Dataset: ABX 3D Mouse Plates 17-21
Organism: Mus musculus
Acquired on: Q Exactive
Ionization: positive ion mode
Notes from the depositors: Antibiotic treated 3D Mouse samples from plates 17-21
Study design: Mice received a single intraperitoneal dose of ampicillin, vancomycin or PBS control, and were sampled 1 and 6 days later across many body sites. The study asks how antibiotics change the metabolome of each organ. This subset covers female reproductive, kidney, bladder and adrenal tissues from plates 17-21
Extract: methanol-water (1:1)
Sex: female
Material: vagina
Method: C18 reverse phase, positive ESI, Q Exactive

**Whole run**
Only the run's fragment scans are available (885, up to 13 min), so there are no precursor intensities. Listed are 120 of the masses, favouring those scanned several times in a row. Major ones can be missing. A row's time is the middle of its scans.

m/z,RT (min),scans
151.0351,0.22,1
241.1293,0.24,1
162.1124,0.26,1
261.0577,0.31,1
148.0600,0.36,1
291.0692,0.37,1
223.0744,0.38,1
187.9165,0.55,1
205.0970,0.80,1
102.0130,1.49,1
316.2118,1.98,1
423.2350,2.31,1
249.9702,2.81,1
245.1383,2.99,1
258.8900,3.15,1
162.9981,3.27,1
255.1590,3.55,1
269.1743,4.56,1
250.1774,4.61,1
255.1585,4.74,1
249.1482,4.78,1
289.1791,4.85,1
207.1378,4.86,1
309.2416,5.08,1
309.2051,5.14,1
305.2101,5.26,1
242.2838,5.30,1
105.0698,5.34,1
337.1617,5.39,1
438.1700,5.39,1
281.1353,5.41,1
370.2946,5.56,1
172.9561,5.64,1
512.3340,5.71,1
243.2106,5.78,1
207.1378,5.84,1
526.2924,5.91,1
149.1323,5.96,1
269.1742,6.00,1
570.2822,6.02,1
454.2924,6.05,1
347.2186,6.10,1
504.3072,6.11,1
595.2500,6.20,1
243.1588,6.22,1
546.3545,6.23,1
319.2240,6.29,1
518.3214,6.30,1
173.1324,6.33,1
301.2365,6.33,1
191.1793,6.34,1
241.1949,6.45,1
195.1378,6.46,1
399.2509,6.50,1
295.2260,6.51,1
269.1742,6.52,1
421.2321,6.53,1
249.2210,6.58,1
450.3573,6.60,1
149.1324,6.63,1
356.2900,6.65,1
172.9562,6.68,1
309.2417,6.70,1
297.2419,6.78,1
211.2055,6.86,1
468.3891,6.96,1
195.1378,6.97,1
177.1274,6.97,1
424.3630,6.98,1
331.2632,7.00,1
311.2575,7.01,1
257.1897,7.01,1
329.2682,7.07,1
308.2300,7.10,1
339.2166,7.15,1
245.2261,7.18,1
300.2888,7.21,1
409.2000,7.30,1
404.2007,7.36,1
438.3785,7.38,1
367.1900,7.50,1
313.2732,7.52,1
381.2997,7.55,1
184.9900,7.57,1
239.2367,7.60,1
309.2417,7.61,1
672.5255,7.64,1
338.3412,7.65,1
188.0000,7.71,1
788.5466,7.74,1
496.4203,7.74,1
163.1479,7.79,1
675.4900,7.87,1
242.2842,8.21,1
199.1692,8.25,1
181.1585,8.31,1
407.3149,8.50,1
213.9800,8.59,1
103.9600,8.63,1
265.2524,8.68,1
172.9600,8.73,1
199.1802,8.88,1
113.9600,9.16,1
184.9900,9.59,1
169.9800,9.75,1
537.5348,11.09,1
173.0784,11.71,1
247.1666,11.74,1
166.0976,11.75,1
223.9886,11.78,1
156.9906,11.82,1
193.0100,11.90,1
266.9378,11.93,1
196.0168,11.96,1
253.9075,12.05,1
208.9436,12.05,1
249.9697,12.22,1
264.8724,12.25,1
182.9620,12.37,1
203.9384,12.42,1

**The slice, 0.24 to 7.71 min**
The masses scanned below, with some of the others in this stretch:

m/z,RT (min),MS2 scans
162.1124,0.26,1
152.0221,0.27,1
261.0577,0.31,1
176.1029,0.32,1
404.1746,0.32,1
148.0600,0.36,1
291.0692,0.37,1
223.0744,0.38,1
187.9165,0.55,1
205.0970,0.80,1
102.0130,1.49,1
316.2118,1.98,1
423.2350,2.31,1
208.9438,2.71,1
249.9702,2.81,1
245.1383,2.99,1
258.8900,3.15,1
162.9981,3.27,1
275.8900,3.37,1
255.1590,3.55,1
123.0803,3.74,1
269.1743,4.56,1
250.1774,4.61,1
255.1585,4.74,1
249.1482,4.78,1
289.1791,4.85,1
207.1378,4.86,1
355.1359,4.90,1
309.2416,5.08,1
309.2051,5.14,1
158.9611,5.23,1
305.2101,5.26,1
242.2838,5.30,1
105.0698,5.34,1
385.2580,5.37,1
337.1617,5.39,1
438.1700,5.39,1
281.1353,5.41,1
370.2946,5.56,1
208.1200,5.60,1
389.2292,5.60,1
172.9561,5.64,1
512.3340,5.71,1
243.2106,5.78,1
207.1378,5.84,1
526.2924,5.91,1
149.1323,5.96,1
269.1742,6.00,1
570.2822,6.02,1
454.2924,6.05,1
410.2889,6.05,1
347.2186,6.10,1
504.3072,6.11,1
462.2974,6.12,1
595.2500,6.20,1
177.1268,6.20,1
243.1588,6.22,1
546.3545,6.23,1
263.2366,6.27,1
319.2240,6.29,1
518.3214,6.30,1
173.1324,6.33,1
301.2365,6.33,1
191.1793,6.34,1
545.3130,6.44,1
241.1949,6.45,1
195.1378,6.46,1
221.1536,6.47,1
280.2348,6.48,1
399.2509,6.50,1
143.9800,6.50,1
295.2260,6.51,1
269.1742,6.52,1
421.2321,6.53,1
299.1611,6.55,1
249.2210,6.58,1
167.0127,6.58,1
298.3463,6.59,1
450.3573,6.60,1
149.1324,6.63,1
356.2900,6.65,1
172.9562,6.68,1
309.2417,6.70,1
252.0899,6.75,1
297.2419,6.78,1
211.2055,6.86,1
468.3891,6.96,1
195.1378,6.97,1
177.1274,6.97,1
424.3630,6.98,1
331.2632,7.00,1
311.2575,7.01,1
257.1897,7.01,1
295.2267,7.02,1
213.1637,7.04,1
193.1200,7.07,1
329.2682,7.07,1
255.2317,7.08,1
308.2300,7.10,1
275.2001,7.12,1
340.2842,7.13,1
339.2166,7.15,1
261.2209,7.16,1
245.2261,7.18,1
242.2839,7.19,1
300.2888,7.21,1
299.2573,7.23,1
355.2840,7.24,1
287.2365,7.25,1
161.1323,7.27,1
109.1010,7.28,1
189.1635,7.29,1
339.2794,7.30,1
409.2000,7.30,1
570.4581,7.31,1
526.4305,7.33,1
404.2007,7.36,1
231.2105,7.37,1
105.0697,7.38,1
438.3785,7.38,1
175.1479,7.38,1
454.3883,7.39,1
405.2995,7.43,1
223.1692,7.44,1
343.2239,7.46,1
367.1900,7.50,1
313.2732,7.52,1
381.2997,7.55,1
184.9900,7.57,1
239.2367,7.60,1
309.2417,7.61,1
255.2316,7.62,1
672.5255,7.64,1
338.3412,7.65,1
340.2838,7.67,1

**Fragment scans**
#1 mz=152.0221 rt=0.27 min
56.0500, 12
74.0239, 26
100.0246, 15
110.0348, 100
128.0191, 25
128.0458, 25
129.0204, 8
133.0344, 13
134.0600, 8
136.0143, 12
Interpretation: Small ions: 74.0239 C2H4NO2+. No confident formula. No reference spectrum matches.

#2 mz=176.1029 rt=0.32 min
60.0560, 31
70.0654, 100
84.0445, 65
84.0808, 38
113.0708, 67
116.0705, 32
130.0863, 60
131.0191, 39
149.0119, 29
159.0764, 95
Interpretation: Tentatively Citrulline, NC(=O)NCCCC(N)C(=O)O (C6H13N3O3, [M+H]+). Confidence 0.64. Class: Carboxylic acids and derivatives.
Peaks:
70.0654: C4H8N+
84.0445: C4H6NO+ (loss of C2H8N2O2)
84.0808: C5H10N+ (loss of CH4N2O3)
113.0708: C5H9N2O+ (loss of CH5NO2)
116.0705: C5H10NO2+ (loss of CH4N2O)
159.0764: C6H11N2O3+ (loss of NH3)
Structure candidates for C6H13N3O3 [M+H]+, most likely first:
0.64 Citrulline, NC(=O)NCCCC(N)C(=O)O
0.03 [(1R)-1-amino-4-(carbamoylamino)butyl] formate, NC(=O)NCCCC(N)OC=O
0.33 none of these

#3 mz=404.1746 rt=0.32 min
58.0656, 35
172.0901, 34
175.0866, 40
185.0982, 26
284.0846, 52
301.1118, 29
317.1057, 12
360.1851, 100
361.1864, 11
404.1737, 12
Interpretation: Precursor loses CO2 to 360.1851. Small ions: 58.0656 C3H8N+. No confident formula. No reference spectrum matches.

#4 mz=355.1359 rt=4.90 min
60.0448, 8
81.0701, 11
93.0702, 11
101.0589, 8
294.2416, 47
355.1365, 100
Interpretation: Tentative composition C15H24NaO8+. This ion alone may not settle the call.

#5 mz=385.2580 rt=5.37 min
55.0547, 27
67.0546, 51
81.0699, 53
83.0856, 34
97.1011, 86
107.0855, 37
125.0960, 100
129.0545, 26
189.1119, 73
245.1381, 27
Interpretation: Tentative composition C21H37O6+. Confidence 0.89.
Peaks:
55.0547: C4H7+
67.0546: C5H7+
81.0699: C6H9+
83.0856: C6H11+
97.1011: C7H13+
107.0855: C8H11+
125.0960: C8H13O+
129.0545: C6H9O3+
189.1119: C9H17O4+
245.1381: C12H21O5+

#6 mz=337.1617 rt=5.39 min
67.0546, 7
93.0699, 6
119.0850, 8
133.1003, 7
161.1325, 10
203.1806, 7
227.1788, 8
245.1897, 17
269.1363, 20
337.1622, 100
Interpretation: Tentative composition C16H26NaO6+. This ion alone may not settle the call. Confidence 0.60.
Peaks:
67.0546: C5H7+
93.0699: C7H9+
119.0850: C9H11+
133.1003: C10H13+
161.1325: C12H17+
269.1363: C12H22NaO5+ (loss of C4H4O)
337.1622: C16H26NaO6+ (precursor)

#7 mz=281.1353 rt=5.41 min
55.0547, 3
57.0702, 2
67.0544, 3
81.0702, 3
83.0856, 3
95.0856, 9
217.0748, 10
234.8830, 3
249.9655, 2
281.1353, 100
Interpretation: Small ions: 95.0856 C7H11+, 83.0856 C6H11+, 81.0702 C6H9+, 67.0544 C5H7+, 57.0702 C4H9+, 55.0547 C4H7+. No confident formula. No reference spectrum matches.

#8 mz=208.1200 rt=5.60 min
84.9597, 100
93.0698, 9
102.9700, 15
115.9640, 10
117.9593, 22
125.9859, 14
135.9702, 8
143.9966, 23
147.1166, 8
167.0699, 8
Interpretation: No confident formula. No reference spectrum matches.

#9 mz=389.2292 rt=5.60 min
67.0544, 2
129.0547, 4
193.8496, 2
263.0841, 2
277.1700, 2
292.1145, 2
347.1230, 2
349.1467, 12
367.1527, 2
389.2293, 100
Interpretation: Composition C21H34NaO5+; not identified further. This ion alone may not settle the call.

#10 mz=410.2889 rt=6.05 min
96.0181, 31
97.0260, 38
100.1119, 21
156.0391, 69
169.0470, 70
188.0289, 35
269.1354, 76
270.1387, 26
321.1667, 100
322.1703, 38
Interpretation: Small ions: 100.1119 C6H14N+. No confident formula. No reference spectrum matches.

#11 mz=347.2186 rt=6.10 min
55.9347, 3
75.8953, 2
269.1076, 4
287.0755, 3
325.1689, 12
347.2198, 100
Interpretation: Composition C19H32NaO4+; not identified further. This ion alone may not settle the call.

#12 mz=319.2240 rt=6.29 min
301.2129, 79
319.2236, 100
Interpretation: Likely formula C18H32O3 ([M+Na]+, ion C18H32NaO3+). Confidence 0.70.
Peaks:
301.2129: C18H30NaO2+ (loss of H2O)
319.2236: C18H32NaO3+ (precursor)

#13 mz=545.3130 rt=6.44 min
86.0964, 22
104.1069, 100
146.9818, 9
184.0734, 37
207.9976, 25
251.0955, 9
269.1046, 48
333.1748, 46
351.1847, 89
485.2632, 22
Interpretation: Small ions: 104.1069 C5H14NO+, 86.0964 C5H12N+. Possible markers: 104.1069 (choline). No confident formula. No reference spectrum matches.

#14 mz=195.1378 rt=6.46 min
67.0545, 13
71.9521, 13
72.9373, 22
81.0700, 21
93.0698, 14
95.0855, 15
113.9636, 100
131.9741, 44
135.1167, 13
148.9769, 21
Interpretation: Likely formula C12H18O2 ([M+H]+, ion C12H19O2+). Some main peaks are unassigned, so the spectrum may be mixed.

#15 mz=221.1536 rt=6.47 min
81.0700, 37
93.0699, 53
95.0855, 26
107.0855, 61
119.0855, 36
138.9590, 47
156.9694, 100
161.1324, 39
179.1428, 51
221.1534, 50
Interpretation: Composition C14H21O2+; not identified further. Confidence 1.00.
Peaks:
81.0700: C6H9+
93.0699: C7H9+
95.0855: C7H11+
107.0855: C8H11+
119.0855: C9H11+
161.1324: C12H17+ (loss of C2H4O2)
179.1428: C12H19O+ (loss of C2H2O)
221.1534: C14H21O2+ (precursor)

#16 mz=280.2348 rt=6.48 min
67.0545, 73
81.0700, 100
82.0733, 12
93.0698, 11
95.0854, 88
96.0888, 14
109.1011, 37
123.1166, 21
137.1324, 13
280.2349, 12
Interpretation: Composition C18H31O2+; not identified further. Confidence 0.98. Class: Fatty Acyls. What was isolated is the M+1 isotope of that ion.

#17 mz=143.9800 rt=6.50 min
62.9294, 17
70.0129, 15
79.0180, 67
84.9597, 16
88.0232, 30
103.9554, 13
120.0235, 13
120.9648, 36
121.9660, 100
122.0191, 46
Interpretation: Reads as inorganic or metal-containing ion. Confidence 0.80.

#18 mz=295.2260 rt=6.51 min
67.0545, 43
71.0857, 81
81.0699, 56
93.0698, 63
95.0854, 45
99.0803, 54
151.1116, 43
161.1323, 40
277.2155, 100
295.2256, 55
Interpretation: Likely formula C18H30O3 ([M+H]+, ion C18H31O3+). Confidence 0.97. Class: Fatty Acyls.
Peaks:
67.0545: C5H7+
71.0857: C5H11+
81.0699: C6H9+
93.0698: C7H9+
95.0854: C7H11+
99.0803: C6H11O+
151.1116: C10H15O+
161.1323: C12H17+
277.2155: C18H29O2+ (loss of H2O)
295.2256: C18H31O3+ (precursor)

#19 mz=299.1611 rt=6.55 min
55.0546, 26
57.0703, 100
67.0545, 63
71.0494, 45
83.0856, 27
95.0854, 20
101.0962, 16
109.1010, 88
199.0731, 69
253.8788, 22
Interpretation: [M+H]+ of C12H27O6P, probably Bis(2-butoxyethyl) hydrogen phosphate, CCCCOCCOP(=O)(O)OCCOCCCC. Confidence 0.87. Class: Organic phosphoric acids and derivatives. A better scan would help confirm this.
Peaks:
55.0546: C4H7+
57.0703: C4H9+
67.0545: C5H7+
71.0494: C4H7O+
83.0856: C6H11+
95.0854: C7H11+
101.0962: C6H13O+
109.1010: C8H13+
199.0731: C6H16O5P+
Structure candidates for C12H27O6P [M+H]+, most likely first:
0.87 Bis(2-butoxyethyl) hydrogen phosphate, CCCCOCCOP(=O)(O)OCCOCCCC
0.13 none of these

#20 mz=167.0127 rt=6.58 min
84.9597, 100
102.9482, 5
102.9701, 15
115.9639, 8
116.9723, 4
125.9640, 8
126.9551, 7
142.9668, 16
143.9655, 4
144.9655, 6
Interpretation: Reads as inorganic or metal-containing ion. Confidence 0.80.

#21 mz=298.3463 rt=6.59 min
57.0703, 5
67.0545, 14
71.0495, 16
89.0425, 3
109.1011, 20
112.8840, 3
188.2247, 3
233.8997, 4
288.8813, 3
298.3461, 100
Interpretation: Composition C20H44N+; not identified further. A better scan would help confirm this.

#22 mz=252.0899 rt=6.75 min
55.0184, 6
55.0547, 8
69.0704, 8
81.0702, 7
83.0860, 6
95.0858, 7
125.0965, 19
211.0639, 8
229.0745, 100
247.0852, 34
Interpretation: Small ions: 125.0965 C8H13O+, 95.0858 C7H11+, 83.0860 C6H11+, 81.0702 C6H9+, 55.0547 C4H7+. No confident formula. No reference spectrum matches.

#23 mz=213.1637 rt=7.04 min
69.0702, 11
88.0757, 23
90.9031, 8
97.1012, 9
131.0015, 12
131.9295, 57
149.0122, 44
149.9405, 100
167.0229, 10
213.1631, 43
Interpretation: Composition C16H21+; not identified further. A better scan would help confirm this. Some main peaks are unassigned, so the spectrum may be mixed.

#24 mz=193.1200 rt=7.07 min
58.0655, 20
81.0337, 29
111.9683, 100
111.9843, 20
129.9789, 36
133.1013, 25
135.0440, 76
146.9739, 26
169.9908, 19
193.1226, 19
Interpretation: Small ions: 58.0655 C3H8N+. No confident formula. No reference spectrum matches.

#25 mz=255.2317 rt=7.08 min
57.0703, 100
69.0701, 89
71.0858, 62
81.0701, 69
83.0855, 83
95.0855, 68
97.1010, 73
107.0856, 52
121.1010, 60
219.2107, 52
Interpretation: Composition C16H31O2+; not identified further. Confidence 1.00. Class: Fatty Acyls.
Peaks:
57.0703: C4H9+
69.0701: C5H9+
71.0858: C5H11+
81.0701: C6H9+
83.0855: C6H11+
95.0855: C7H11+
97.1010: C7H13+
107.0856: C8H11+
121.1010: C9H13+
219.2107: C16H27+ (loss of 2 H2O)

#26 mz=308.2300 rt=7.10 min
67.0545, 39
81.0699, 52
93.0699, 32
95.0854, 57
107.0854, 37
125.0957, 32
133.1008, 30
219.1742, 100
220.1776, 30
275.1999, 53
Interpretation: Small ions: 125.0957 C8H13O+, 107.0854 C8H11+, 95.0854 C7H11+, 93.0699 C7H9+, 81.0699 C6H9+, 67.0545 C5H7+. No confident formula. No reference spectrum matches.

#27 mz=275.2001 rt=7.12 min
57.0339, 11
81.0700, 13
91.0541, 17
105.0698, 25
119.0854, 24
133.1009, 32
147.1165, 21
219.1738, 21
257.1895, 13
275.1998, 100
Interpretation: Composition C18H27O2+; not identified further. Confidence 1.00.
Peaks:
57.0339: C3H5O+
81.0700: C6H9+
91.0541: C7H7+
105.0698: C8H9+
119.0854: C9H11+
133.1009: C10H13+
147.1165: C11H15+
219.1738: C15H23O+ (loss of C3H4O)
257.1895: C18H25O+ (loss of H2O)
275.1998: C18H27O2+ (precursor)

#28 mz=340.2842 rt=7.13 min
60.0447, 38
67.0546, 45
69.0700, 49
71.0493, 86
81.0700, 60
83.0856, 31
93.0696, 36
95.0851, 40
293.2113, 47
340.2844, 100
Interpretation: Composition C20H38NO3+; not identified further. Confidence 0.98.
Peaks:
60.0447: C2H6NO+
67.0546: C5H7+
69.0700: C5H9+
71.0493: C4H7O+
81.0700: C6H9+
83.0856: C6H11+
93.0696: C7H9+
95.0851: C7H11+
340.2844: C20H38NO3+ (precursor)

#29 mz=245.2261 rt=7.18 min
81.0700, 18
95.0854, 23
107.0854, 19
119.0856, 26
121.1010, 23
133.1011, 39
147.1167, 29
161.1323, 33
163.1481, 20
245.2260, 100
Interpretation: Composition C18H29+; not identified further. Confidence 1.00.
Peaks:
81.0700: C6H9+
95.0854: C7H11+
107.0854: C8H11+
119.0856: C9H11+
121.1010: C9H13+
133.1011: C10H13+
147.1167: C11H15+ (loss of C7H14)
161.1323: C12H17+ (loss of C6H12)
163.1481: C12H19+ (loss of C6H10)
245.2260: C18H29+ (precursor)

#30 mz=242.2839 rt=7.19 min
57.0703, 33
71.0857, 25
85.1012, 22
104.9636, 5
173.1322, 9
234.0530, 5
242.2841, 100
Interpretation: Composition C16H36N+; not identified further. Confidence 1.00. Class: Organonitrogen compounds.
Peaks:
57.0703: C4H9+
71.0857: C5H11+
85.1012: C6H13+
242.2841: C16H36N+ (precursor)

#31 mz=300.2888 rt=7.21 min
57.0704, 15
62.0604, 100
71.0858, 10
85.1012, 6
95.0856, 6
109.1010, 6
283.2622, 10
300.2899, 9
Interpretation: C18H37NO2, seen as [M+H]+. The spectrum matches Palmitoylethanolamide, C(O)CNC(=O)CCCCCCCCCCCCCCC (MSI level 2). In shorthand, NAE 16:0. Chain isomers are possible. Belongs to Organic acids and derivatives / Carboximidic acids and derivatives.
Peaks:
57.0704: C4H9+
62.0604: C2H8NO+
71.0858: C5H11+
85.1012: C6H13+
95.0856: C7H11+
109.1010: C8H13+
283.2622: C18H35O2+ (loss of NH3)
300.2899: C18H38NO2+ (precursor)

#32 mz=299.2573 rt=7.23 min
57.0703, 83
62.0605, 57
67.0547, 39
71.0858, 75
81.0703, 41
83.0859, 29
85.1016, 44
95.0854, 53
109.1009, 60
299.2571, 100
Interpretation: A weak lead: MG 15:0, C18H36O4, [M+H-H2O]+. Confidence 0.51.
Peaks:
57.0703: C4H9+
67.0547: C5H7+
71.0858: C5H11+
81.0703: C6H9+
83.0859: C6H11+
85.1016: C6H13+
95.0854: C7H11+
109.1009: C8H13+
299.2571: C18H35O3+ (precursor)

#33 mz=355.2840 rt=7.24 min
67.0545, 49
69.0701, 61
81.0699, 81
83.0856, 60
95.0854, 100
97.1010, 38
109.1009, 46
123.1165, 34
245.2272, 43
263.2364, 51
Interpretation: Likely formula C21H38O4 ([M+H]+, ion C21H39O4+). Confidence 0.95. Class: Fatty Acyls.
Peaks:
67.0545: C5H7+
69.0701: C5H9+
81.0699: C6H9+
83.0856: C6H11+
95.0854: C7H11+
97.1010: C7H13+
109.1009: C8H13+
123.1165: C9H15+
245.2272: C18H29+
263.2364: C18H31O+ (loss of C3H8O3)

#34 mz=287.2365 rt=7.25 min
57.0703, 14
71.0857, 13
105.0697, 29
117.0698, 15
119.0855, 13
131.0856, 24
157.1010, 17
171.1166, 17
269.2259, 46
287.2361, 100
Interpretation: Composition C20H31O+; not identified further. Confidence 1.00.
Peaks:
57.0703: C4H9+
71.0857: C5H11+
105.0697: C8H9+
117.0698: C9H9+
119.0855: C9H11+
131.0856: C10H11+
157.1010: C12H13+
171.1166: C13H15+
269.2259: C20H29+ (loss of H2O)
287.2361: C20H31O+ (precursor)

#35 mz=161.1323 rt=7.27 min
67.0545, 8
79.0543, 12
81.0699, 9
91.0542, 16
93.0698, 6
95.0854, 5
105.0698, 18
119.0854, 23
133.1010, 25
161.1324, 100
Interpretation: Composition C12H17+; not identified further. May be an in-source fragment. Confidence 0.99.
Peaks:
67.0545: C5H7+ (loss of C7H10)
79.0543: C6H7+ (loss of C6H10)
81.0699: C6H9+ (loss of C6H8)
91.0542: C7H7+ (loss of C5H10)
93.0698: C7H9+ (loss of C5H8)
95.0854: C7H11+ (loss of C5H6)
105.0698: C8H9+ (loss of C4H8)
119.0854: C9H11+ (loss of C3H6)
133.1010: C10H13+ (loss of C2H4)
161.1324: C12H17+ (precursor)

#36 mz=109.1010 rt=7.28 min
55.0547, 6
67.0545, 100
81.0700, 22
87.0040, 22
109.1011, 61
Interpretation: Composition C8H13+; not identified further. Confidence 1.00.
Peaks:
55.0547: C4H7+ (loss of C4H6)
67.0545: C5H7+ (loss of C3H6)
81.0700: C6H9+ (loss of C2H4)
109.1011: C8H13+ (precursor)

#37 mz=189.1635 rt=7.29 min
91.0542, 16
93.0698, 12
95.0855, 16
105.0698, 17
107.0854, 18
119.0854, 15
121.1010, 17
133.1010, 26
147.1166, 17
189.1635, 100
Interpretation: Composition C14H21+; not identified further. Confidence 1.00.
Peaks:
91.0542: C7H7+ (loss of C7H14)
93.0698: C7H9+ (loss of C7H12)
95.0855: C7H11+ (loss of C7H10)
105.0698: C8H9+ (loss of C6H12)
107.0854: C8H11+ (loss of C6H10)
119.0854: C9H11+ (loss of C5H10)
121.1010: C9H13+ (loss of C5H8)
133.1010: C10H13+ (loss of C4H8)
147.1166: C11H15+ (loss of C3H6)
189.1635: C14H21+ (precursor)

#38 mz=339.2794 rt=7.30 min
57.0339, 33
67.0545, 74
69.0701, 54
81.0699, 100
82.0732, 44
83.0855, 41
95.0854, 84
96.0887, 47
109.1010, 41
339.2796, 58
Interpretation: Small ions: 109.1010 C8H13+, 95.0854 C7H11+, 83.0855 C6H11+, 81.0699 C6H9+, 69.0701 C5H9+, 67.0545 C5H7+, 57.0339 C3H5O+. Tentative formulas, best first: C23H35N2+, score 0.30. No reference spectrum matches.

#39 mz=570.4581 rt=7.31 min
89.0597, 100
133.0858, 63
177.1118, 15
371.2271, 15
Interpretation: Likely formula C29H60O9 ([M+NH4]+, ion C29H64NO9+). Confidence 0.96. Class: Organooxygen compounds.
Peaks:
89.0597: C4H9O2+
133.0858: C6H13O3+
177.1118: C8H17O4+
371.2271: C16H35O9+
Structure candidates for C29H60O9 [M+NH4]+, most likely first:
0.26 CCCCCCCCCCCC(C)OCCOCCOCCOCCOCCOCCOCCOCCO
0.14 CCCCCCCCCCCCCOCCOCCOCCOCCOCCOCCOCCOCCO
0.04 CCCCCCCCCCC(CC)OCCOCCOCCOCCOCCOCCOCCOCCO (in silico)
0.03 CCCCCCC(CCCCCC)OCCOCCOCCOCCOCCOCCOCCOCCO (in silico)
0.53 none of these

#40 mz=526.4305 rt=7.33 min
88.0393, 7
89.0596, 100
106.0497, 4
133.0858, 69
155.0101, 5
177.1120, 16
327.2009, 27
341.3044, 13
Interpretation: Likely formula C27H56O8 ([M+NH4]+, ion C27H60NO8+). Confidence 0.97. Class: Organooxygen compounds.
Peaks:
327.2009: C14H31O8+
Structure candidates for C27H56O8 [M+NH4]+, most likely first:
0.19 CCCCCCCCCCCCCOCCOCCOCCOCCOCCOCCOCCO
0.10 CCCCCCCCCCCC(C)OCCOCCOCCOCCOCCOCCOCCO (in silico)
0.71 none of these

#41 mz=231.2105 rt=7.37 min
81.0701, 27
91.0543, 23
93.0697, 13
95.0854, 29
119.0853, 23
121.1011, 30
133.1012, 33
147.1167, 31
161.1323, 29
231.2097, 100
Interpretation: Composition C17H27+; not identified further. Confidence 1.00.
Peaks:
81.0701: C6H9+
91.0543: C7H7+
93.0697: C7H9+
95.0854: C7H11+
119.0853: C9H11+
121.1011: C9H13+
133.1012: C10H13+ (loss of C7H14)
147.1167: C11H15+ (loss of C6H12)
161.1323: C12H17+ (loss of C5H10)
231.2097: C17H27+ (precursor)

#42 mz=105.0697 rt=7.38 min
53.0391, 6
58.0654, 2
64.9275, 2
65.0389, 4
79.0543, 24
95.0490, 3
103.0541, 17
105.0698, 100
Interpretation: Composition C8H9+; not identified further. Confidence 1.00.
Peaks:
53.0391: C4H5+ (loss of C4H4)
65.0389: C5H5+ (loss of C3H4)
79.0543: C6H7+ (loss of C2H2)
105.0698: C8H9+ (precursor)

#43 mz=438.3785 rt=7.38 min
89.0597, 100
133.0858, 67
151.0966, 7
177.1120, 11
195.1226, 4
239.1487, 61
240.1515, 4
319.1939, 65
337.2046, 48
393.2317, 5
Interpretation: Likely formula C23H48O6 ([M+NH4]+, ion C23H52NO6+). Confidence 0.97. Class: Organooxygen compounds.
Peaks:
151.0966: C6H15O4+
195.1226: C8H19O5+
239.1487: C10H23O6+
Structure candidates for C23H48O6 [M+NH4]+, most likely first:
0.14 2-[2-[2-[2-(2-tridecoxyethoxy)ethoxy]ethoxy]ethoxy]ethanol, CCCCCCCCCCCCCOCCOCCOCCOCCOCCO
0.09 CCCCCCCCCCCC(C)OCCOCCOCCOCCOCCO (in silico)
0.03 CCCCCCCC(CCCCC)OCCOCCOCCOCCOCCO
0.74 none of these

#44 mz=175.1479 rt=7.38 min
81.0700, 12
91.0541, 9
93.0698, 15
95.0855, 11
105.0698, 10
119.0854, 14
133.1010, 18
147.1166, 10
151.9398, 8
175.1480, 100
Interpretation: Composition C13H19+; not identified further. Confidence 1.00.
Peaks:
81.0700: C6H9+ (loss of C7H10)
91.0541: C7H7+ (loss of C6H12)
93.0698: C7H9+ (loss of C6H10)
95.0855: C7H11+ (loss of C6H8)
105.0698: C8H9+ (loss of C5H10)
119.0854: C9H11+ (loss of C4H8)
133.1010: C10H13+ (loss of C3H6)
147.1166: C11H15+ (loss of C2H4)
175.1480: C13H19+ (precursor)

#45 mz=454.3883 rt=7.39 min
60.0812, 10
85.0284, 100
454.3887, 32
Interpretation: Composition C27H52NO4+; not identified further. Confidence 1.00. Class: Fatty Acyls.
Peaks:
60.0812: C3H10N+
85.0284: C4H5O2+
454.3887: C27H52NO4+ (precursor)

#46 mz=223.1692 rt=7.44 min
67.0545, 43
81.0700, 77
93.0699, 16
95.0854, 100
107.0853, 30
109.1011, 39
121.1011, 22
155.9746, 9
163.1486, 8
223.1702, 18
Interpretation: Composition C14H23O2+; not identified further. Confidence 1.00.
Peaks:
67.0545: C5H7+
81.0700: C6H9+
93.0699: C7H9+
95.0854: C7H11+
107.0853: C8H11+
109.1011: C8H13+
121.1011: C9H13+
163.1486: C12H19+ (loss of C2H4O2)
223.1702: C14H23O2+ (precursor)

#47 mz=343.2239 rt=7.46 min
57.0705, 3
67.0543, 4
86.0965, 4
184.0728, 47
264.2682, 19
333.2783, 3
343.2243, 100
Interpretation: Small ions: 86.0965 C5H12N+, 67.0543 C5H7+. No confident formula. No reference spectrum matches.

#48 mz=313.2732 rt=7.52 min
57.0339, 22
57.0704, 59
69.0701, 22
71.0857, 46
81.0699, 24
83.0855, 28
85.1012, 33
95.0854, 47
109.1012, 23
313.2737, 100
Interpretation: Composition C19H37O3+; not identified further. Confidence 1.00. Class: Glycerolipids.
Peaks:
57.0339: C3H5O+
57.0704: C4H9+
69.0701: C5H9+
71.0857: C5H11+
81.0699: C6H9+
83.0855: C6H11+
85.1012: C6H13+
95.0854: C7H11+
109.1012: C8H13+
313.2737: C19H37O3+ (precursor)

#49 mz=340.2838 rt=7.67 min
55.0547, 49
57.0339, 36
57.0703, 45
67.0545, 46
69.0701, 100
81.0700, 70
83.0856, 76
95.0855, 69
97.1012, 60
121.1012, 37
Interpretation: Tentative composition C20H38NO3+. Confidence 0.80.
Peaks:
55.0547: C4H7+
57.0339: C3H5O+
57.0703: C4H9+
67.0545: C5H7+
69.0701: C5H9+
81.0700: C6H9+
83.0856: C6H11+
95.0855: C7H11+
97.1012: C7H13+
121.1012: C9H13+

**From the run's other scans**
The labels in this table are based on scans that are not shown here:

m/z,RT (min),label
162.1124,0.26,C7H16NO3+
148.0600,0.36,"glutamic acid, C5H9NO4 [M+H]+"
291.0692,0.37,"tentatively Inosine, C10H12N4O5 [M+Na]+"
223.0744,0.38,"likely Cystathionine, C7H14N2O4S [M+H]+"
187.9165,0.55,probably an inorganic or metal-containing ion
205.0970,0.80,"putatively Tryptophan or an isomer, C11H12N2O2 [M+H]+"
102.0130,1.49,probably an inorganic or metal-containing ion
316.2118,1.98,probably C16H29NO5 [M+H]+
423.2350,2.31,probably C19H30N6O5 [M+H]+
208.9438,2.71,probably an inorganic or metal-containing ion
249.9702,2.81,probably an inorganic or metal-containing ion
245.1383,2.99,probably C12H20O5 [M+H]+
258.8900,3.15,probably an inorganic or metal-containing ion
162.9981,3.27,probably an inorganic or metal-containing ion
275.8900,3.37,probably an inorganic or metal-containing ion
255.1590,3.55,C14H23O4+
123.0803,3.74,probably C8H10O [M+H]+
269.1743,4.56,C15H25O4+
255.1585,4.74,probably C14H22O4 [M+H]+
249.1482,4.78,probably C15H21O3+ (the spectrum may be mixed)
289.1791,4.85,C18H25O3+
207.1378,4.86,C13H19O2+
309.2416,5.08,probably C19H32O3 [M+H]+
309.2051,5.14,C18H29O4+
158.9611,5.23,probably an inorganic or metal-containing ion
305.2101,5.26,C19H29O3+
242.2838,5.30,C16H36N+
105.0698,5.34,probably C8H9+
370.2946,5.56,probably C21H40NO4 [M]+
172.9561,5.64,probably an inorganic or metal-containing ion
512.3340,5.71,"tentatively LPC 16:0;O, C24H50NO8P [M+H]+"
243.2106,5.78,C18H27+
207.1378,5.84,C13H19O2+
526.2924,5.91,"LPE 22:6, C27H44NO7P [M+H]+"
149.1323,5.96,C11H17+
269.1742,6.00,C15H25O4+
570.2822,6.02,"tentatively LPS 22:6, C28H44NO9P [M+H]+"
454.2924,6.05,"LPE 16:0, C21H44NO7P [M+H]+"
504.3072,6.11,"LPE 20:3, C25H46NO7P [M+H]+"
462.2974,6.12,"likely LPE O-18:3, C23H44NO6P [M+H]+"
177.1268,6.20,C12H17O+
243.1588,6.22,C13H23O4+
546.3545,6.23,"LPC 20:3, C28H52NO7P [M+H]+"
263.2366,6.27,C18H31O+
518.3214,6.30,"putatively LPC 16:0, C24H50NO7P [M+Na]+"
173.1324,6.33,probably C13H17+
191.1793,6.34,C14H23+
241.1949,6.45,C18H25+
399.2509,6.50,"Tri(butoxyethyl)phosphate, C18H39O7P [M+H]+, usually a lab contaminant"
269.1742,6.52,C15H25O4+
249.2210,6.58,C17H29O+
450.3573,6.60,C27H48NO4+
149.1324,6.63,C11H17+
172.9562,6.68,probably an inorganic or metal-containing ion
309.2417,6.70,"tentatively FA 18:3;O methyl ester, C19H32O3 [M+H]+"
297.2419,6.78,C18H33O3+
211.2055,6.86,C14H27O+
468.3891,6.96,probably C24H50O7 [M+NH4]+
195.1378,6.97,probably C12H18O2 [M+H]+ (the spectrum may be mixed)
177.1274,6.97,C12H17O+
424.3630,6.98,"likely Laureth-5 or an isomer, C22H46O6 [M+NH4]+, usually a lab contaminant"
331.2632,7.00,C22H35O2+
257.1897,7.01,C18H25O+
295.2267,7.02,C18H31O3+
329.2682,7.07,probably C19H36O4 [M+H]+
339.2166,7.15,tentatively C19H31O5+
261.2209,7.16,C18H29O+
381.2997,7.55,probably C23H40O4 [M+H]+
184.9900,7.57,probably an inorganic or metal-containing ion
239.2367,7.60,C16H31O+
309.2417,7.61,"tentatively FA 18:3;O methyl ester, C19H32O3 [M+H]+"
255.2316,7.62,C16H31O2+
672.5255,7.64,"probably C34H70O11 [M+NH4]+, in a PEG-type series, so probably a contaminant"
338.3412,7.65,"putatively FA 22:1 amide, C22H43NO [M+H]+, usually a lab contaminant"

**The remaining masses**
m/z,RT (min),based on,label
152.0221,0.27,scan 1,no label
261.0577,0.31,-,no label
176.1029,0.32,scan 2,"tentatively Citrulline, C6H13N3O3 [M+H]+"
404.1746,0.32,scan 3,no label
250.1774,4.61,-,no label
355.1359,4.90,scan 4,tentatively C15H24NaO8+
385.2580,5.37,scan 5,tentatively C21H37O6+
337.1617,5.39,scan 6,tentatively C16H26NaO6+
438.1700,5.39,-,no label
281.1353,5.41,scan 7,no label
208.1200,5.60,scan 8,no label
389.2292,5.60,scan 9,probably C21H34NaO5+
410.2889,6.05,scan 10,no label
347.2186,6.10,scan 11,probably C19H32NaO4+
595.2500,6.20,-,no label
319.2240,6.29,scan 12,probably C18H32O3 [M+Na]+
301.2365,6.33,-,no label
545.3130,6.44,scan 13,no label
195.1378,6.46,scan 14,probably C12H18O2 [M+H]+ (the spectrum may be mixed)
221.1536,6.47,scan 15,C14H21O2+
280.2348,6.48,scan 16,perhaps an isotope peak of C18H31O2+
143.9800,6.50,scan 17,probably an inorganic or metal-containing ion
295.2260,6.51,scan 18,probably C18H30O3 [M+H]+
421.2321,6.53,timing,"probably [M+Na]+ of the molecule that gives 399.2509 (Tri(butoxyethyl)phosphate), usually a lab contaminant"
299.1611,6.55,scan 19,"likely Bis(2-butoxyethyl) hydrogen phosphate, C12H27O6P [M+H]+, usually a lab contaminant"
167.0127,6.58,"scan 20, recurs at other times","probably an inorganic or metal-containing ion (perhaps background, or a peak's tail)"
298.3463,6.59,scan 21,probably C20H44N+
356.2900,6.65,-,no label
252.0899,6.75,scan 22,no label
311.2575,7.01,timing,probably [M+H-H2O]+ of the molecule that gives 329.2682 (C19H36O4)
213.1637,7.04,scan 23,probably C16H21+ (the spectrum may be mixed)
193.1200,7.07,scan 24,no label
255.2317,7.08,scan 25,C16H31O2+
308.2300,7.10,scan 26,no label
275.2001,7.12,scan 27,C18H27O2+
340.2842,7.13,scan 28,C20H38NO3+
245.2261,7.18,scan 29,C18H29+
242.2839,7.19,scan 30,C16H36N+
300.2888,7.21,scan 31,"putatively Palmitoylethanolamide or an isomer, C18H37NO2 [M+H]+"
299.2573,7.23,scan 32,"tentatively MG 15:0, C18H36O4 [M+H-H2O]+"
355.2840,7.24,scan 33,probably C21H38O4 [M+H]+
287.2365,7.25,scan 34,C20H31O+
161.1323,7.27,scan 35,C12H17+
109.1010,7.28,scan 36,C8H13+
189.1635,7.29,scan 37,C14H21+
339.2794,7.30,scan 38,no label
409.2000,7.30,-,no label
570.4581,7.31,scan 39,"probably C29H60O9 [M+NH4]+, in a PEG-type series, so probably a contaminant"
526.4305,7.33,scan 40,"probably C27H56O8 [M+NH4]+, in a PEG-type series, so probably a contaminant"
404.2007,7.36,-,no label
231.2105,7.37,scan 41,C17H27+
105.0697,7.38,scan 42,C8H9+
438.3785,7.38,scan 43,"probably C23H48O6 [M+NH4]+, in a PEG-type series, so probably a contaminant"
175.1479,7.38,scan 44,C13H19+
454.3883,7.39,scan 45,C27H52NO4+
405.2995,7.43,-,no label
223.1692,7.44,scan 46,C14H23O2+
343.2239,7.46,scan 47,no label
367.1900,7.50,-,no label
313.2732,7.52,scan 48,C19H37O3+
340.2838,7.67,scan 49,tentatively C20H38NO3+

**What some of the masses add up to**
- At 6.50 min, 2 masses probably come from one molecule, Tri(butoxyethyl)phosphate (C18H39O7P), usually a lab contaminant: 399.2509 [M+H]+ and 421.2321 [M+Na]+.
- At 7.07 min, 2 masses probably come from one molecule, C19H36O4: 329.2682 [M+H]+ and 311.2575 [M+H-H2O]+.